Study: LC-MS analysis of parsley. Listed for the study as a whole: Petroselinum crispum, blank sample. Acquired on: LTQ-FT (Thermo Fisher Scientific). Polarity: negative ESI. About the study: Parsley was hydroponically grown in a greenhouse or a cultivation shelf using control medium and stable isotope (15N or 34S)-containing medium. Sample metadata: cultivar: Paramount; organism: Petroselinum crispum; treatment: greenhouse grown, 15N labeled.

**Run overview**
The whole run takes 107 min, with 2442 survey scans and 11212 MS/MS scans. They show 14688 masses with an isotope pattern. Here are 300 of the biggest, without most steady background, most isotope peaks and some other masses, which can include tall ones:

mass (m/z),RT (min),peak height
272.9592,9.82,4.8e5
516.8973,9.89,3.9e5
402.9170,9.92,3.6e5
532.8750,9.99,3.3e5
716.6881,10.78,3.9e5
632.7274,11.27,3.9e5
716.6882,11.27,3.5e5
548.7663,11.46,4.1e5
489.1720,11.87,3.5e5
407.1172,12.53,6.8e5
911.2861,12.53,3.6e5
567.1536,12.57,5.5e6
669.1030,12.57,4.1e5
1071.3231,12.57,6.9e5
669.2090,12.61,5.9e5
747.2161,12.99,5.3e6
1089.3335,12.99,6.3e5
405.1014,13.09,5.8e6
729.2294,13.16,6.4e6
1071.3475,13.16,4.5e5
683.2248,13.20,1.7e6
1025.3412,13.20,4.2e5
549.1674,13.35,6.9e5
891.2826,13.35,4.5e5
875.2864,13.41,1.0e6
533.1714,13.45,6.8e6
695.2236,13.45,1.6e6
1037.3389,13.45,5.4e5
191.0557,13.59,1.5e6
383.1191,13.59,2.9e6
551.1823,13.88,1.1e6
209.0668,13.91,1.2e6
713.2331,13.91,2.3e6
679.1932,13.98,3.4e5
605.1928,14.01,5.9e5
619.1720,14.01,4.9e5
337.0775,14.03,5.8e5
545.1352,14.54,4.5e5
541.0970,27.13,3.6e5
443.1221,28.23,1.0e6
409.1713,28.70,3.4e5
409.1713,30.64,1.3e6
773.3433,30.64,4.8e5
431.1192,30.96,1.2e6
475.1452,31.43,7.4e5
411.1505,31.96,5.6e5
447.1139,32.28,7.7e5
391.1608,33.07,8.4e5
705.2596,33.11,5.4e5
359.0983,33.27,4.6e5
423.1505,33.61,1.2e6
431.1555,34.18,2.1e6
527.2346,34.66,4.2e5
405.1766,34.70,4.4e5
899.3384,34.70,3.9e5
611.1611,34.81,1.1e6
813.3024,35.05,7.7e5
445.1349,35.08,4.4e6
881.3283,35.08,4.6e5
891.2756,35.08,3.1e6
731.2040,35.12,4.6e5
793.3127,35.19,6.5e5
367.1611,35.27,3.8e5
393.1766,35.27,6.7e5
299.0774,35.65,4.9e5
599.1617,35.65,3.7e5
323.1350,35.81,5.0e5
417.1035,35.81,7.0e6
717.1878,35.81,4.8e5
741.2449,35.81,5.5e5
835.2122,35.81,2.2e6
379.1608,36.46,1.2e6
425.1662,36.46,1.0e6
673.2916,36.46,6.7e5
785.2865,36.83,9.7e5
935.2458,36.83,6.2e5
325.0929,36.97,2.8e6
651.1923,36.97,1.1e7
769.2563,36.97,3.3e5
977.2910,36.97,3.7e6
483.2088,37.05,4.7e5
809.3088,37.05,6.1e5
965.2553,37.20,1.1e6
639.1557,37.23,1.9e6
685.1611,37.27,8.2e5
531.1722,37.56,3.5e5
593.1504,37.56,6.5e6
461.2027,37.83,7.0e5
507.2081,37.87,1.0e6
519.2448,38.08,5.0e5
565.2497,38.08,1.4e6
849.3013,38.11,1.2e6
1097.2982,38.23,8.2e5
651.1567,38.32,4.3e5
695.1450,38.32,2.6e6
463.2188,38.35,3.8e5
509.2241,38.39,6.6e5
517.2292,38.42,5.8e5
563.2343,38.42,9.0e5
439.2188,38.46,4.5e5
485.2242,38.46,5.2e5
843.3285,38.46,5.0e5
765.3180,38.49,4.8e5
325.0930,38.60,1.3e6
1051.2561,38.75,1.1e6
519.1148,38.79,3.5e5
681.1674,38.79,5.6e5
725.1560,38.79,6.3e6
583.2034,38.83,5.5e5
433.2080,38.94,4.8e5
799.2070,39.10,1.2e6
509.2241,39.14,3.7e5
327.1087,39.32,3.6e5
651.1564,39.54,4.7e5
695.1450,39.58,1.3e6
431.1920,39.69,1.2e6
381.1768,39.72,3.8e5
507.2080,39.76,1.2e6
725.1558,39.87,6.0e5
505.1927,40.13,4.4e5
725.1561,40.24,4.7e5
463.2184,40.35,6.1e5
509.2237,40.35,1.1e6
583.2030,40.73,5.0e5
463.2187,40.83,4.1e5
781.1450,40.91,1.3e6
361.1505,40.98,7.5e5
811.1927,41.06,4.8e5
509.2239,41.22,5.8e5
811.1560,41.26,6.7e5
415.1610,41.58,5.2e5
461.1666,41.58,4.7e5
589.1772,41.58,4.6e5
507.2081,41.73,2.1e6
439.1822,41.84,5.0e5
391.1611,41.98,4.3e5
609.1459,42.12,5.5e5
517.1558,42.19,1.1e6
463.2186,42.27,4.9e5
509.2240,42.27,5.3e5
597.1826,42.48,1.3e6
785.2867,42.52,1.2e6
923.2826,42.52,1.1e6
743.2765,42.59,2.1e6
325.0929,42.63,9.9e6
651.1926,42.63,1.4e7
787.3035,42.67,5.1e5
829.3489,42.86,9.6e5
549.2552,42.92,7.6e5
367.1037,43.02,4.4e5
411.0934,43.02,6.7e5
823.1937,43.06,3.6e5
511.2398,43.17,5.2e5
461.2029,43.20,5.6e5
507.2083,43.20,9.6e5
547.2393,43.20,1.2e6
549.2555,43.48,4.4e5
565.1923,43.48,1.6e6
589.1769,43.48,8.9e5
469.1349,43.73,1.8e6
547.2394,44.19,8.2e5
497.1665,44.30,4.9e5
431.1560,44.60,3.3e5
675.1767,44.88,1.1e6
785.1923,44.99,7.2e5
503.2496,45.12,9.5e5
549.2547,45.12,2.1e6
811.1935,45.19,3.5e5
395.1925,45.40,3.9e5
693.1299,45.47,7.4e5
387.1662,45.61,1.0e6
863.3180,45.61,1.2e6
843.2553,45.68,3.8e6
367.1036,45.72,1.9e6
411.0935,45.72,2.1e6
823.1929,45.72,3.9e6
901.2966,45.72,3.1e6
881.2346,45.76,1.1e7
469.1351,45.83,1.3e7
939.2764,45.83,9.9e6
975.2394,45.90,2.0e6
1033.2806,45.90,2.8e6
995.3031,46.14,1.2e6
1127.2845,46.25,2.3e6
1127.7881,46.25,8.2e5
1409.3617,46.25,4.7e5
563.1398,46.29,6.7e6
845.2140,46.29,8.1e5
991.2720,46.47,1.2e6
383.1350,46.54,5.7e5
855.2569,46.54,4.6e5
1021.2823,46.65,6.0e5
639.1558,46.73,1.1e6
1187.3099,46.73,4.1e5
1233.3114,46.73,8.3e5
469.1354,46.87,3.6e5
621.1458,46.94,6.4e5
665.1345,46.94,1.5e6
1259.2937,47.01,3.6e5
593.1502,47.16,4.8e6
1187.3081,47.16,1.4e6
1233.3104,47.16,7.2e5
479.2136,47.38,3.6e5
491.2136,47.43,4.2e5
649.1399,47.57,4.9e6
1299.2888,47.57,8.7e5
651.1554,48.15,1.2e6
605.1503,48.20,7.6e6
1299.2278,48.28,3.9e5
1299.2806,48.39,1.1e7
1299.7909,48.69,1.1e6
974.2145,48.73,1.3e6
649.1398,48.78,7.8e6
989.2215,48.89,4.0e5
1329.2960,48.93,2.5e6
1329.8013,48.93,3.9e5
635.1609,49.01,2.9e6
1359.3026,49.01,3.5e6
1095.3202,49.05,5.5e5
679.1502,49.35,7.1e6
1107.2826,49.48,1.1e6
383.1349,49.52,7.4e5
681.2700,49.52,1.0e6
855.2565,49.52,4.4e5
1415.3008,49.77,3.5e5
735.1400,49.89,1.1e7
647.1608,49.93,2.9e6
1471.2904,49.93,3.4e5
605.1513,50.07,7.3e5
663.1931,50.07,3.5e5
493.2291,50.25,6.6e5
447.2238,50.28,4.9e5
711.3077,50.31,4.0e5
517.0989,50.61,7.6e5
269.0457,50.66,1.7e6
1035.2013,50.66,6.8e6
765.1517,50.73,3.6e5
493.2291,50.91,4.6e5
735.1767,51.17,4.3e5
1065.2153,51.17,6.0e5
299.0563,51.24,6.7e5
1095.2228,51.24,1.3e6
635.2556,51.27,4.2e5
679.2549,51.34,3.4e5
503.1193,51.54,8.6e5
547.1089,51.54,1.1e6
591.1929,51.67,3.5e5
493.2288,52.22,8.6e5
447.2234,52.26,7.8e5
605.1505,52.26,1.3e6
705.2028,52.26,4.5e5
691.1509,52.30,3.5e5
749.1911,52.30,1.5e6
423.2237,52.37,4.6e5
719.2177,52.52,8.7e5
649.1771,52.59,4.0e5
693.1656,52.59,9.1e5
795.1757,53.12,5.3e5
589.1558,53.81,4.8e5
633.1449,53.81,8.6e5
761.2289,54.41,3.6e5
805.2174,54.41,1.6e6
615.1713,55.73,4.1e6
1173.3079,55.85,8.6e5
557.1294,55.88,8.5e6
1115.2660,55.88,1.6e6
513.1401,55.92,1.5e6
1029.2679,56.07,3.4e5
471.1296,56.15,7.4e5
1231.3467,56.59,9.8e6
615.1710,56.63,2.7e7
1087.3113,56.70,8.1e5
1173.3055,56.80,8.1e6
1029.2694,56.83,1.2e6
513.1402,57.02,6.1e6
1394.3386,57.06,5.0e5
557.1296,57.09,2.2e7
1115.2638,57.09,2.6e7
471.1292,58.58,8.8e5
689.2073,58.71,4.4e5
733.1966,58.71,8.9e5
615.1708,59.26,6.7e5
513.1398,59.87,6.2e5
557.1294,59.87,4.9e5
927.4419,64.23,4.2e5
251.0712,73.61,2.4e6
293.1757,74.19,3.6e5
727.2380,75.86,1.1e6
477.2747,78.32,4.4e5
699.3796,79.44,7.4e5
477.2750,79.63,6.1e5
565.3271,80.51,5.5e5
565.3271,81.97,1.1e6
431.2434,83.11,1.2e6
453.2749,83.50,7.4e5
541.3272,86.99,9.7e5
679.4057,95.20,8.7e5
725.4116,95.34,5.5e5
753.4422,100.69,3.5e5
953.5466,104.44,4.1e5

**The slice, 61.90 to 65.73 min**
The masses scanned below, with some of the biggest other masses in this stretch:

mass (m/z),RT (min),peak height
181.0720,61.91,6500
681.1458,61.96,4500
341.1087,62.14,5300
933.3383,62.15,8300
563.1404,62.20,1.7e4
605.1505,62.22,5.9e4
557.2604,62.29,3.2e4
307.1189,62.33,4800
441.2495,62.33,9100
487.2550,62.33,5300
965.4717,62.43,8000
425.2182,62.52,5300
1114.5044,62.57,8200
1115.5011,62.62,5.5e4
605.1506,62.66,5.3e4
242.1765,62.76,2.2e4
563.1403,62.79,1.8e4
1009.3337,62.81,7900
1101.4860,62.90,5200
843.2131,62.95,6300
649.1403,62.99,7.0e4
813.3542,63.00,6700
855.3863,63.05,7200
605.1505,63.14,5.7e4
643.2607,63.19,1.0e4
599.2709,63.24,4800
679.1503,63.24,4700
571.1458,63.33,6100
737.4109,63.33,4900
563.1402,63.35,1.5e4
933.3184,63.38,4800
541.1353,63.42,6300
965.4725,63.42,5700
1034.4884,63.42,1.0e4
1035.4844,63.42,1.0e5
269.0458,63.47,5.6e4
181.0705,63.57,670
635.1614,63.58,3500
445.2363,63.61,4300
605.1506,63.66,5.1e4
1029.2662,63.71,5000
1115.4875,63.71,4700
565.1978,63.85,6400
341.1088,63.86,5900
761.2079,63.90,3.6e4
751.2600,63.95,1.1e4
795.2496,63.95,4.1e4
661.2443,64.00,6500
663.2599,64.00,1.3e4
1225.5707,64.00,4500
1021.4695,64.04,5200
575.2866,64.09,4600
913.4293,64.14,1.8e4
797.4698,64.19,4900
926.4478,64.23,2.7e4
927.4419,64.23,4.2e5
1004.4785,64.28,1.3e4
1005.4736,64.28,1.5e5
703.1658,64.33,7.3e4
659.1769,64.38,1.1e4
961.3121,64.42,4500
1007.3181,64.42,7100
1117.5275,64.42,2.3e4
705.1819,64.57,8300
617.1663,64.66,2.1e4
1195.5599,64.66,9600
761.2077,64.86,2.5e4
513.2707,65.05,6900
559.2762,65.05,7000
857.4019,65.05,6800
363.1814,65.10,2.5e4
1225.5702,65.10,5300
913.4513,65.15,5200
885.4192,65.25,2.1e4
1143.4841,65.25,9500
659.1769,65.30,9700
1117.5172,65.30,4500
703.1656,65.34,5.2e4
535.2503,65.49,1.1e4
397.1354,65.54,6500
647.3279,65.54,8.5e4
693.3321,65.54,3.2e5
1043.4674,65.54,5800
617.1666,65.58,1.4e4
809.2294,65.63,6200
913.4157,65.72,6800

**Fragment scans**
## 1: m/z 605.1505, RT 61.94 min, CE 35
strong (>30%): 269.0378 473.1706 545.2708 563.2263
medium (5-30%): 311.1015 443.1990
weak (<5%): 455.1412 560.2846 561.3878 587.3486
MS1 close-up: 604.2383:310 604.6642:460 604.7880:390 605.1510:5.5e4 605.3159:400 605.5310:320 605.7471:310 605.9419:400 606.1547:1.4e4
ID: Tentative composition C28H29O15-. A better scan would help confirm this. Some main peaks are unassigned, so the spectrum may be mixed.

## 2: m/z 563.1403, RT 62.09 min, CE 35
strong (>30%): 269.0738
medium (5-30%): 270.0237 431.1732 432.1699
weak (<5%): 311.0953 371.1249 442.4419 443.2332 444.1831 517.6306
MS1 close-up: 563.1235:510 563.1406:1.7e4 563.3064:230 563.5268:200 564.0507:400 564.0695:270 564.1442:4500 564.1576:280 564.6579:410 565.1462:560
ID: Composition C26H27O14-; not identified further. A better scan would help confirm this. Some main peaks are unassigned, so the spectrum may be mixed.

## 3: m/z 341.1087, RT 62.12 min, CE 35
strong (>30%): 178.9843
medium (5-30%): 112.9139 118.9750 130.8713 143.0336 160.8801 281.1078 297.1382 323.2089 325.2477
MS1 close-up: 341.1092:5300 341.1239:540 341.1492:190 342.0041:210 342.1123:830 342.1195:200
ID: Tentative composition C12H21O11-. A better scan would help confirm this. (p = 0.83).
Peak assignments: 178.9843 C4H3O8-

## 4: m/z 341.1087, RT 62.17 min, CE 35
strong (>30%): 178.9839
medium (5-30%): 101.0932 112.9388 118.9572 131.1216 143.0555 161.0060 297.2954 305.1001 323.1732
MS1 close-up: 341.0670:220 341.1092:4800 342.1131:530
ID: Tentative composition C12H21O11-. (p = 0.85).
Peak assignments: 178.9839 C4H3O8-

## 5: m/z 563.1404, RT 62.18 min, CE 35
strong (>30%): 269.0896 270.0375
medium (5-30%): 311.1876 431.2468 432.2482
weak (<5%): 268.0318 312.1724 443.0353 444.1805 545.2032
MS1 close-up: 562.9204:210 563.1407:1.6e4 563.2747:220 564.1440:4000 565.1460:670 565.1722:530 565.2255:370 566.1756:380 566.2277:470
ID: Tentative composition C26H27O14-. A better scan would help confirm this.

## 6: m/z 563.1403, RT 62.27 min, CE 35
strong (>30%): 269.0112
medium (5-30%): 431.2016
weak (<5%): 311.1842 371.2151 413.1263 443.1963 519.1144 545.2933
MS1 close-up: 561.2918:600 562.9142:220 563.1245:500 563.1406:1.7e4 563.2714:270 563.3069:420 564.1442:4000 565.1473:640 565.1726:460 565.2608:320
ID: Tentative composition C26H27O14-. A better scan would help confirm this.

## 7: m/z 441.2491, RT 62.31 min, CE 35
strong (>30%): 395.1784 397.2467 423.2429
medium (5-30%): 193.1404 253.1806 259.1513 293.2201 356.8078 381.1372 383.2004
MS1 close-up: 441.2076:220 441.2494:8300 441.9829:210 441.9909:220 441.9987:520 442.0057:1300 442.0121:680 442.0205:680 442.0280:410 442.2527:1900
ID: Tentative composition C23H37O8-. Some main peaks are unassigned, so the spectrum may be mixed.

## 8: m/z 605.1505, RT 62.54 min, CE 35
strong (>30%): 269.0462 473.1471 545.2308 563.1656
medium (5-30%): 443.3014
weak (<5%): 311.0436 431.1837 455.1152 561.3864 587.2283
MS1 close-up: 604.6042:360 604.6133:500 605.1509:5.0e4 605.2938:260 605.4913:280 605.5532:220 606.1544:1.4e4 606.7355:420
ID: Tentative composition C28H29O15-. (p = 0.59).
Peak assignments: 473.1471 C24H25O10-; 269.0462 C15H9O5-

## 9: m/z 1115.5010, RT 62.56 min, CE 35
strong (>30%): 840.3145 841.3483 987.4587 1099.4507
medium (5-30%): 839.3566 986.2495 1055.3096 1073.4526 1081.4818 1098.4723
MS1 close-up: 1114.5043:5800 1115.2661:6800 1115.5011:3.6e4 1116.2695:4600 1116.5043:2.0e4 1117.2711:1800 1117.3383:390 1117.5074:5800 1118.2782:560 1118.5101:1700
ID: Precursor loses NH3 to 1098.4723, C3H6 to 1073.4526.

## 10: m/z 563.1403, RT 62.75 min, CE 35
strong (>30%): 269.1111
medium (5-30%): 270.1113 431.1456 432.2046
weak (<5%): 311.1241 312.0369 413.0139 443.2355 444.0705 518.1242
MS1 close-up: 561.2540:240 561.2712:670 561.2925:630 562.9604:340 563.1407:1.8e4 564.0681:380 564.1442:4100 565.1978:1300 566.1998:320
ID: Composition C26H27O14-; not identified further. A better scan would help confirm this. Some main peaks are unassigned, so the spectrum may be mixed.

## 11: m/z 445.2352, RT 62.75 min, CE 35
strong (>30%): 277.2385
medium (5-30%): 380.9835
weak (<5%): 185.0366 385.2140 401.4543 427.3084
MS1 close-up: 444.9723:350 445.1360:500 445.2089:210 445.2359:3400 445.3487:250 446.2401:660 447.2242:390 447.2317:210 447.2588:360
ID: Best formula C22H39O7P as [M-H]-; not identified further.
Peak assignments: 277.2385 C15H33O4-

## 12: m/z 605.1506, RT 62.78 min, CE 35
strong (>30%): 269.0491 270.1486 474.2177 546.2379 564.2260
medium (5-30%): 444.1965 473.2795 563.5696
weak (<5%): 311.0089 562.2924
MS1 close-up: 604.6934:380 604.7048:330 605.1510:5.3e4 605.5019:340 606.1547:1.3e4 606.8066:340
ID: Tentative composition C28H29O15-. A better scan would help confirm this. Some main peaks are unassigned, so the spectrum may be mixed.

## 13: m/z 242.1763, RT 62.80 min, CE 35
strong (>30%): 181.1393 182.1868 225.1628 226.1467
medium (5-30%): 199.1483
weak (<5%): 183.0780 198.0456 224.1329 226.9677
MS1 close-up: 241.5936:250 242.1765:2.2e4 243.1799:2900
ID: Composition C13H24NO3-; not identified further. A better scan would help confirm this. Some main peaks are unassigned, so the spectrum may be mixed.

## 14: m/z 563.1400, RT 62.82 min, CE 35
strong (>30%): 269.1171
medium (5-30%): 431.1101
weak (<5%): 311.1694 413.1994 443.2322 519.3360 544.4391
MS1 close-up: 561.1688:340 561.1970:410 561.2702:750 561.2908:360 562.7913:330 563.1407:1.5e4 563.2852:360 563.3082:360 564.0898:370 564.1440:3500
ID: Composition C26H27O14-; not identified further. A better scan would help confirm this.

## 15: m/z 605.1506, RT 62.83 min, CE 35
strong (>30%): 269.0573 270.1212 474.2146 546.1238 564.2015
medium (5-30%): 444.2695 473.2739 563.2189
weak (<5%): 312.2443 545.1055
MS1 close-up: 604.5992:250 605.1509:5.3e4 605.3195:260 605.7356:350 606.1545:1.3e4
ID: Tentative composition C28H29O15-. A better scan would help confirm this. Some main peaks are unassigned, so the spectrum may be mixed.

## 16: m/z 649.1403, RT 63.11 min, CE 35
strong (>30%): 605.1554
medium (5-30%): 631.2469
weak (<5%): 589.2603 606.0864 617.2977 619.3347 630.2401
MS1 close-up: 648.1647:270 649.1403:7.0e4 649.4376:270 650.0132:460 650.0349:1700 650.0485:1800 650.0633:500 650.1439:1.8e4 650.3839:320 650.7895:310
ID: Tentative formulas, best first: C22H34O20P-, score 0.17.

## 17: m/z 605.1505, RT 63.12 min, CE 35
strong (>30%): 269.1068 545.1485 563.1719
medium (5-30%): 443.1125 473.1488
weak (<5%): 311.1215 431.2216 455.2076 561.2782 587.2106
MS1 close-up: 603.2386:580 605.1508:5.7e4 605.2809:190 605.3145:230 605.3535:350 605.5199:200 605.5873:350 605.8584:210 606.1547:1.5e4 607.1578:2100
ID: Tentative composition C28H29O15-. A better scan would help confirm this. Some main peaks are unassigned, so the spectrum may be mixed.

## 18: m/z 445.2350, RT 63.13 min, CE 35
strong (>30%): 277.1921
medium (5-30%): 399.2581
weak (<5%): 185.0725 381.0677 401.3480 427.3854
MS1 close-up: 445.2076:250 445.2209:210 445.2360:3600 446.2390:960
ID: Tentative formulas, best first: C24H33N2O6-, score 0.13.

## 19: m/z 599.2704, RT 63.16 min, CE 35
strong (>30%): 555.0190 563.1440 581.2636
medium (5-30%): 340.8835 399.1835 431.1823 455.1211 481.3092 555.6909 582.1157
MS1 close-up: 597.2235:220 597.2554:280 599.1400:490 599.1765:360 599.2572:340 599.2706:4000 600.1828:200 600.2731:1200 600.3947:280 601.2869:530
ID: Tentative composition C29H43O13-. Some main peaks are unassigned, so the spectrum may be mixed.

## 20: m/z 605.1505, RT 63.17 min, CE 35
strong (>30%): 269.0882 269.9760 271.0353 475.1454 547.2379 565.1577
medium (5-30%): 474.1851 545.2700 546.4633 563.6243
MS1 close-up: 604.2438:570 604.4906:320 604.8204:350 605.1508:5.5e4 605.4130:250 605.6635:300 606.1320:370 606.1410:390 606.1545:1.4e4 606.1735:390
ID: Tentative composition C28H29O15-. Some main peaks are unassigned, so the spectrum may be mixed.

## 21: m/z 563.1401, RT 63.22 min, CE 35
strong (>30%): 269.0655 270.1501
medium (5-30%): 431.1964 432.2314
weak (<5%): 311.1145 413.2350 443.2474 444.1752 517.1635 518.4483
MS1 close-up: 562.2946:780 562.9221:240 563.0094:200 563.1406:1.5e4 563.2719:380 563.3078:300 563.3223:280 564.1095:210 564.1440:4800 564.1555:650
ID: Composition C26H27O14-; not identified further. A better scan would help confirm this.

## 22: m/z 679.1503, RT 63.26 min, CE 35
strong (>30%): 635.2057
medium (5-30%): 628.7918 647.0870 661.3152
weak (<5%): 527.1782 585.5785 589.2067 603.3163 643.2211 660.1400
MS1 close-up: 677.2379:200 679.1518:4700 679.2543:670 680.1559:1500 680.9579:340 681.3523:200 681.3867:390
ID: Tentative composition C30H31O18-. Some main peaks are unassigned, so the spectrum may be mixed.

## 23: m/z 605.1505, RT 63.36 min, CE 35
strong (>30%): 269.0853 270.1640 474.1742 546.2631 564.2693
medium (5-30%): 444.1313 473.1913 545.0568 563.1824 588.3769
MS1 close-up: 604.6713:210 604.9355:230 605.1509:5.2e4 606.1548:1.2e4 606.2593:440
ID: Tentative composition C28H29O15-. Some main peaks are unassigned, so the spectrum may be mixed.

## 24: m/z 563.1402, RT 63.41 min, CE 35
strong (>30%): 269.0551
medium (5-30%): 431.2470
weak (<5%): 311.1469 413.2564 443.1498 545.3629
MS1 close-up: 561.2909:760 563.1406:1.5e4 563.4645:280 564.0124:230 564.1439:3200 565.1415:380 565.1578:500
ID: Composition C26H27O14-; not identified further. A better scan would help confirm this. Some main peaks are unassigned, so the spectrum may be mixed.

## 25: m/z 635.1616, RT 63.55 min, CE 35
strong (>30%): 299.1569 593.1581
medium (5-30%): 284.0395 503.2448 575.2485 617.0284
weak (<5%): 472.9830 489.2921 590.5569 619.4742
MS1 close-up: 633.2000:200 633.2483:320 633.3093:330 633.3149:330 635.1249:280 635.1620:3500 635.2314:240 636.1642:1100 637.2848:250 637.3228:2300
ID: Tentative composition C29H31O16-. Some main peaks are unassigned, so the spectrum may be mixed.

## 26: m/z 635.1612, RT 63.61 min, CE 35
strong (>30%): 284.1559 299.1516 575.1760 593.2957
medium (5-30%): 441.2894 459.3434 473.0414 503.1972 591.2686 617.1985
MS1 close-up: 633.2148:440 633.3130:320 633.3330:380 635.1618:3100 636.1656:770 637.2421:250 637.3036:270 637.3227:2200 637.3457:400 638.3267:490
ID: Tentative composition C29H31O16-.

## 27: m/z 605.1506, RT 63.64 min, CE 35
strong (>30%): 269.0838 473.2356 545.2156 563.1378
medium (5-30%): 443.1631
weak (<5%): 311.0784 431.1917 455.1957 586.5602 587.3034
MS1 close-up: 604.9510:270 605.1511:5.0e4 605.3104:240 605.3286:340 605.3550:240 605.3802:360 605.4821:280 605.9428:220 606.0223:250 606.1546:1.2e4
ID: Tentative composition C28H29O15-.

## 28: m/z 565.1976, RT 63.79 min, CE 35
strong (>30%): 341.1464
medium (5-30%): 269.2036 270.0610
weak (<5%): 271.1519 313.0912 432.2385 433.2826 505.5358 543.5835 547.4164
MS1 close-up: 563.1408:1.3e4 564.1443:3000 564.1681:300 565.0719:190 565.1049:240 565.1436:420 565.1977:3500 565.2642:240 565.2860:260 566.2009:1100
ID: Tentative formulas, best first: C31H31F2N2O4S-, score 0.58. Top candidate: [M-H]- of C31H32F2N2O4S.

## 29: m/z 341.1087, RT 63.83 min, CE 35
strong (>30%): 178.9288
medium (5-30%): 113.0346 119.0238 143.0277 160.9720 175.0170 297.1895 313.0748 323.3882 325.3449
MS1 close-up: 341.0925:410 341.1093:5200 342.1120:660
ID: Tentative composition C12H21O11-. Some main peaks are unassigned, so the spectrum may be mixed.

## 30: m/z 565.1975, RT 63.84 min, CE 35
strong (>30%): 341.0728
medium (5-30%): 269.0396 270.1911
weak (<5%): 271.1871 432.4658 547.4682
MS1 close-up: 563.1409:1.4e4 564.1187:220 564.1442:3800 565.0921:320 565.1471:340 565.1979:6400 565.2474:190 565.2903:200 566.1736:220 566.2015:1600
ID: Tentative formulas, best first: C31H31F2N2O4S-, score 0.53. Top candidate: [M-H]- of C31H32F2N2O4S.

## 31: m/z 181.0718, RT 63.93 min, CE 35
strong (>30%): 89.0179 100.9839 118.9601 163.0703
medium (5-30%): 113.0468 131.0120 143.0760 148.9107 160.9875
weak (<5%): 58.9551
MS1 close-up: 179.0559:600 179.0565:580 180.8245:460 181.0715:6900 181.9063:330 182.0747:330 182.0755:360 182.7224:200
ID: Tentative composition C6H13O6-. Some main peaks are unassigned, so the spectrum may be mixed.

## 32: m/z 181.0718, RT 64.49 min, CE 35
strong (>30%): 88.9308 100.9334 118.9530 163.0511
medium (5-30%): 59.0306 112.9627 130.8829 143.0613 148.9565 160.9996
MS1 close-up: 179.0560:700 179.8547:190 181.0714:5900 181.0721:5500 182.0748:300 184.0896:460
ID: Tentative composition C6H13O6-. Some main peaks are unassigned, so the spectrum may be mixed. The spectrum may be mixed.

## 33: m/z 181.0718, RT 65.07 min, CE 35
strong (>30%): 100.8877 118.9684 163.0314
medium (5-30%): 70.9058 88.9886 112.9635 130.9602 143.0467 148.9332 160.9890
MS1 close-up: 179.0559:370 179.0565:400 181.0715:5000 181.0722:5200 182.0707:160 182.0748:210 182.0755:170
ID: Tentative composition C6H13O6-. Some main peaks are unassigned, so the spectrum may be mixed. The spectrum may be mixed.

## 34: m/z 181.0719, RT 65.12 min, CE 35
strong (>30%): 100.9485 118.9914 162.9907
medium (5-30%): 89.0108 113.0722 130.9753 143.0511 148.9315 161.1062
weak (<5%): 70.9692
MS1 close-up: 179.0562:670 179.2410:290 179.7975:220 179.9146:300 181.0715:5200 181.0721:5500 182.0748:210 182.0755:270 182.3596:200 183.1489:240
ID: Tentative composition C6H13O6-. Some main peaks are unassigned, so the spectrum may be mixed. The spectrum may be mixed.

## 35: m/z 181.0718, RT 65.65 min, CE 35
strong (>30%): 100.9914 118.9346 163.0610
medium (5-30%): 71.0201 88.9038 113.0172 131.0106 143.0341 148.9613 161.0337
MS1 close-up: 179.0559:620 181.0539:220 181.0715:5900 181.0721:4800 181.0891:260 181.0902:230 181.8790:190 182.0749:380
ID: C6H13O6-; most likely C6H14O6 as [M-H]-. No structure assigned. Some main peaks are unassigned, so the spectrum may be mixed. The spectrum may be mixed.

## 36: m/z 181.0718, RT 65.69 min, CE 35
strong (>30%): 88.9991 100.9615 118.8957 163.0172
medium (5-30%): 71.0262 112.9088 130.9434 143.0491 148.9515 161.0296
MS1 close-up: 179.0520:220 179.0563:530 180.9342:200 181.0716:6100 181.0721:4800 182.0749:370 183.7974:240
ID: Tentative composition C6H13O6-. Some main peaks are unassigned, so the spectrum may be mixed.

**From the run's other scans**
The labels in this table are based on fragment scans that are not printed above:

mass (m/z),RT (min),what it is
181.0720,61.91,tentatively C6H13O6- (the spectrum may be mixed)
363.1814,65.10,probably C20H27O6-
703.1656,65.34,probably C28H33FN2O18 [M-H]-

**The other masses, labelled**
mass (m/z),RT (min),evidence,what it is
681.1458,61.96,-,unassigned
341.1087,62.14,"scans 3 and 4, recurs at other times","tentatively C12H21O11- (perhaps background, or a peak's tail)"
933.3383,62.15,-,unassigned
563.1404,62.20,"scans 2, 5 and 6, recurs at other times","probably C26H27O14- (the spectrum may be mixed) (perhaps background, or a peak's tail)"
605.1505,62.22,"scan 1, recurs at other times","tentatively C28H29O15- (the spectrum may be mixed) (perhaps background, or a peak's tail)"
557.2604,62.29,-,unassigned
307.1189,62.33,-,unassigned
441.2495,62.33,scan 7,tentatively C23H37O8- (the spectrum may be mixed)
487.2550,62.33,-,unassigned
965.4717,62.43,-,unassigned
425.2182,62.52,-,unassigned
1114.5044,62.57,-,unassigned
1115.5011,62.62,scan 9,unassigned
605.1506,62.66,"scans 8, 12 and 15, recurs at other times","tentatively C28H29O15- (perhaps background, or a peak's tail)"
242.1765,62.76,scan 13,probably C13H24NO3- (the spectrum may be mixed)
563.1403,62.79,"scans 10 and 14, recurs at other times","probably C26H27O14- (the spectrum may be mixed) (perhaps background, or a peak's tail)"
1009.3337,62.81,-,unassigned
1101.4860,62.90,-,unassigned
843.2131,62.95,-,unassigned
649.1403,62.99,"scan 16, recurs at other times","unassigned (perhaps background, or a peak's tail)"
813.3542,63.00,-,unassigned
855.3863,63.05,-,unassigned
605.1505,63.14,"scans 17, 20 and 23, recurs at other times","tentatively C28H29O15- (the spectrum may be mixed) (perhaps background, or a peak's tail)"
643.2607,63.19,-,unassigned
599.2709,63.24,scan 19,tentatively C29H43O13- (the spectrum may be mixed)
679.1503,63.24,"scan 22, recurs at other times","tentatively C30H31O18- (the spectrum may be mixed) (perhaps background, or a peak's tail)"
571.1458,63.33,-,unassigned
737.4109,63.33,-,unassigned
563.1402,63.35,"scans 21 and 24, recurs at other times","probably C26H27O14- (perhaps background, or a peak's tail)"
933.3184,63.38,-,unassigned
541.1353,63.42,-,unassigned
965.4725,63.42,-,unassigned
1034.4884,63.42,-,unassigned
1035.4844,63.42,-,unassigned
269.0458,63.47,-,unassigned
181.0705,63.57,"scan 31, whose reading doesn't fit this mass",unassigned
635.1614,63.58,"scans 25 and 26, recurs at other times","tentatively C29H31O16- (the spectrum may be mixed) (perhaps background, or a peak's tail)"
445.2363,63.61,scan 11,probably C22H39O7P [M-H]-
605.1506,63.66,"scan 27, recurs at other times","tentatively C28H29O15- (perhaps background, or a peak's tail)"
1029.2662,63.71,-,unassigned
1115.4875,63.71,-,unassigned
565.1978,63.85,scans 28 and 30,unassigned
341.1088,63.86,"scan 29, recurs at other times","tentatively C12H21O11- (the spectrum may be mixed) (perhaps background, or a peak's tail)"
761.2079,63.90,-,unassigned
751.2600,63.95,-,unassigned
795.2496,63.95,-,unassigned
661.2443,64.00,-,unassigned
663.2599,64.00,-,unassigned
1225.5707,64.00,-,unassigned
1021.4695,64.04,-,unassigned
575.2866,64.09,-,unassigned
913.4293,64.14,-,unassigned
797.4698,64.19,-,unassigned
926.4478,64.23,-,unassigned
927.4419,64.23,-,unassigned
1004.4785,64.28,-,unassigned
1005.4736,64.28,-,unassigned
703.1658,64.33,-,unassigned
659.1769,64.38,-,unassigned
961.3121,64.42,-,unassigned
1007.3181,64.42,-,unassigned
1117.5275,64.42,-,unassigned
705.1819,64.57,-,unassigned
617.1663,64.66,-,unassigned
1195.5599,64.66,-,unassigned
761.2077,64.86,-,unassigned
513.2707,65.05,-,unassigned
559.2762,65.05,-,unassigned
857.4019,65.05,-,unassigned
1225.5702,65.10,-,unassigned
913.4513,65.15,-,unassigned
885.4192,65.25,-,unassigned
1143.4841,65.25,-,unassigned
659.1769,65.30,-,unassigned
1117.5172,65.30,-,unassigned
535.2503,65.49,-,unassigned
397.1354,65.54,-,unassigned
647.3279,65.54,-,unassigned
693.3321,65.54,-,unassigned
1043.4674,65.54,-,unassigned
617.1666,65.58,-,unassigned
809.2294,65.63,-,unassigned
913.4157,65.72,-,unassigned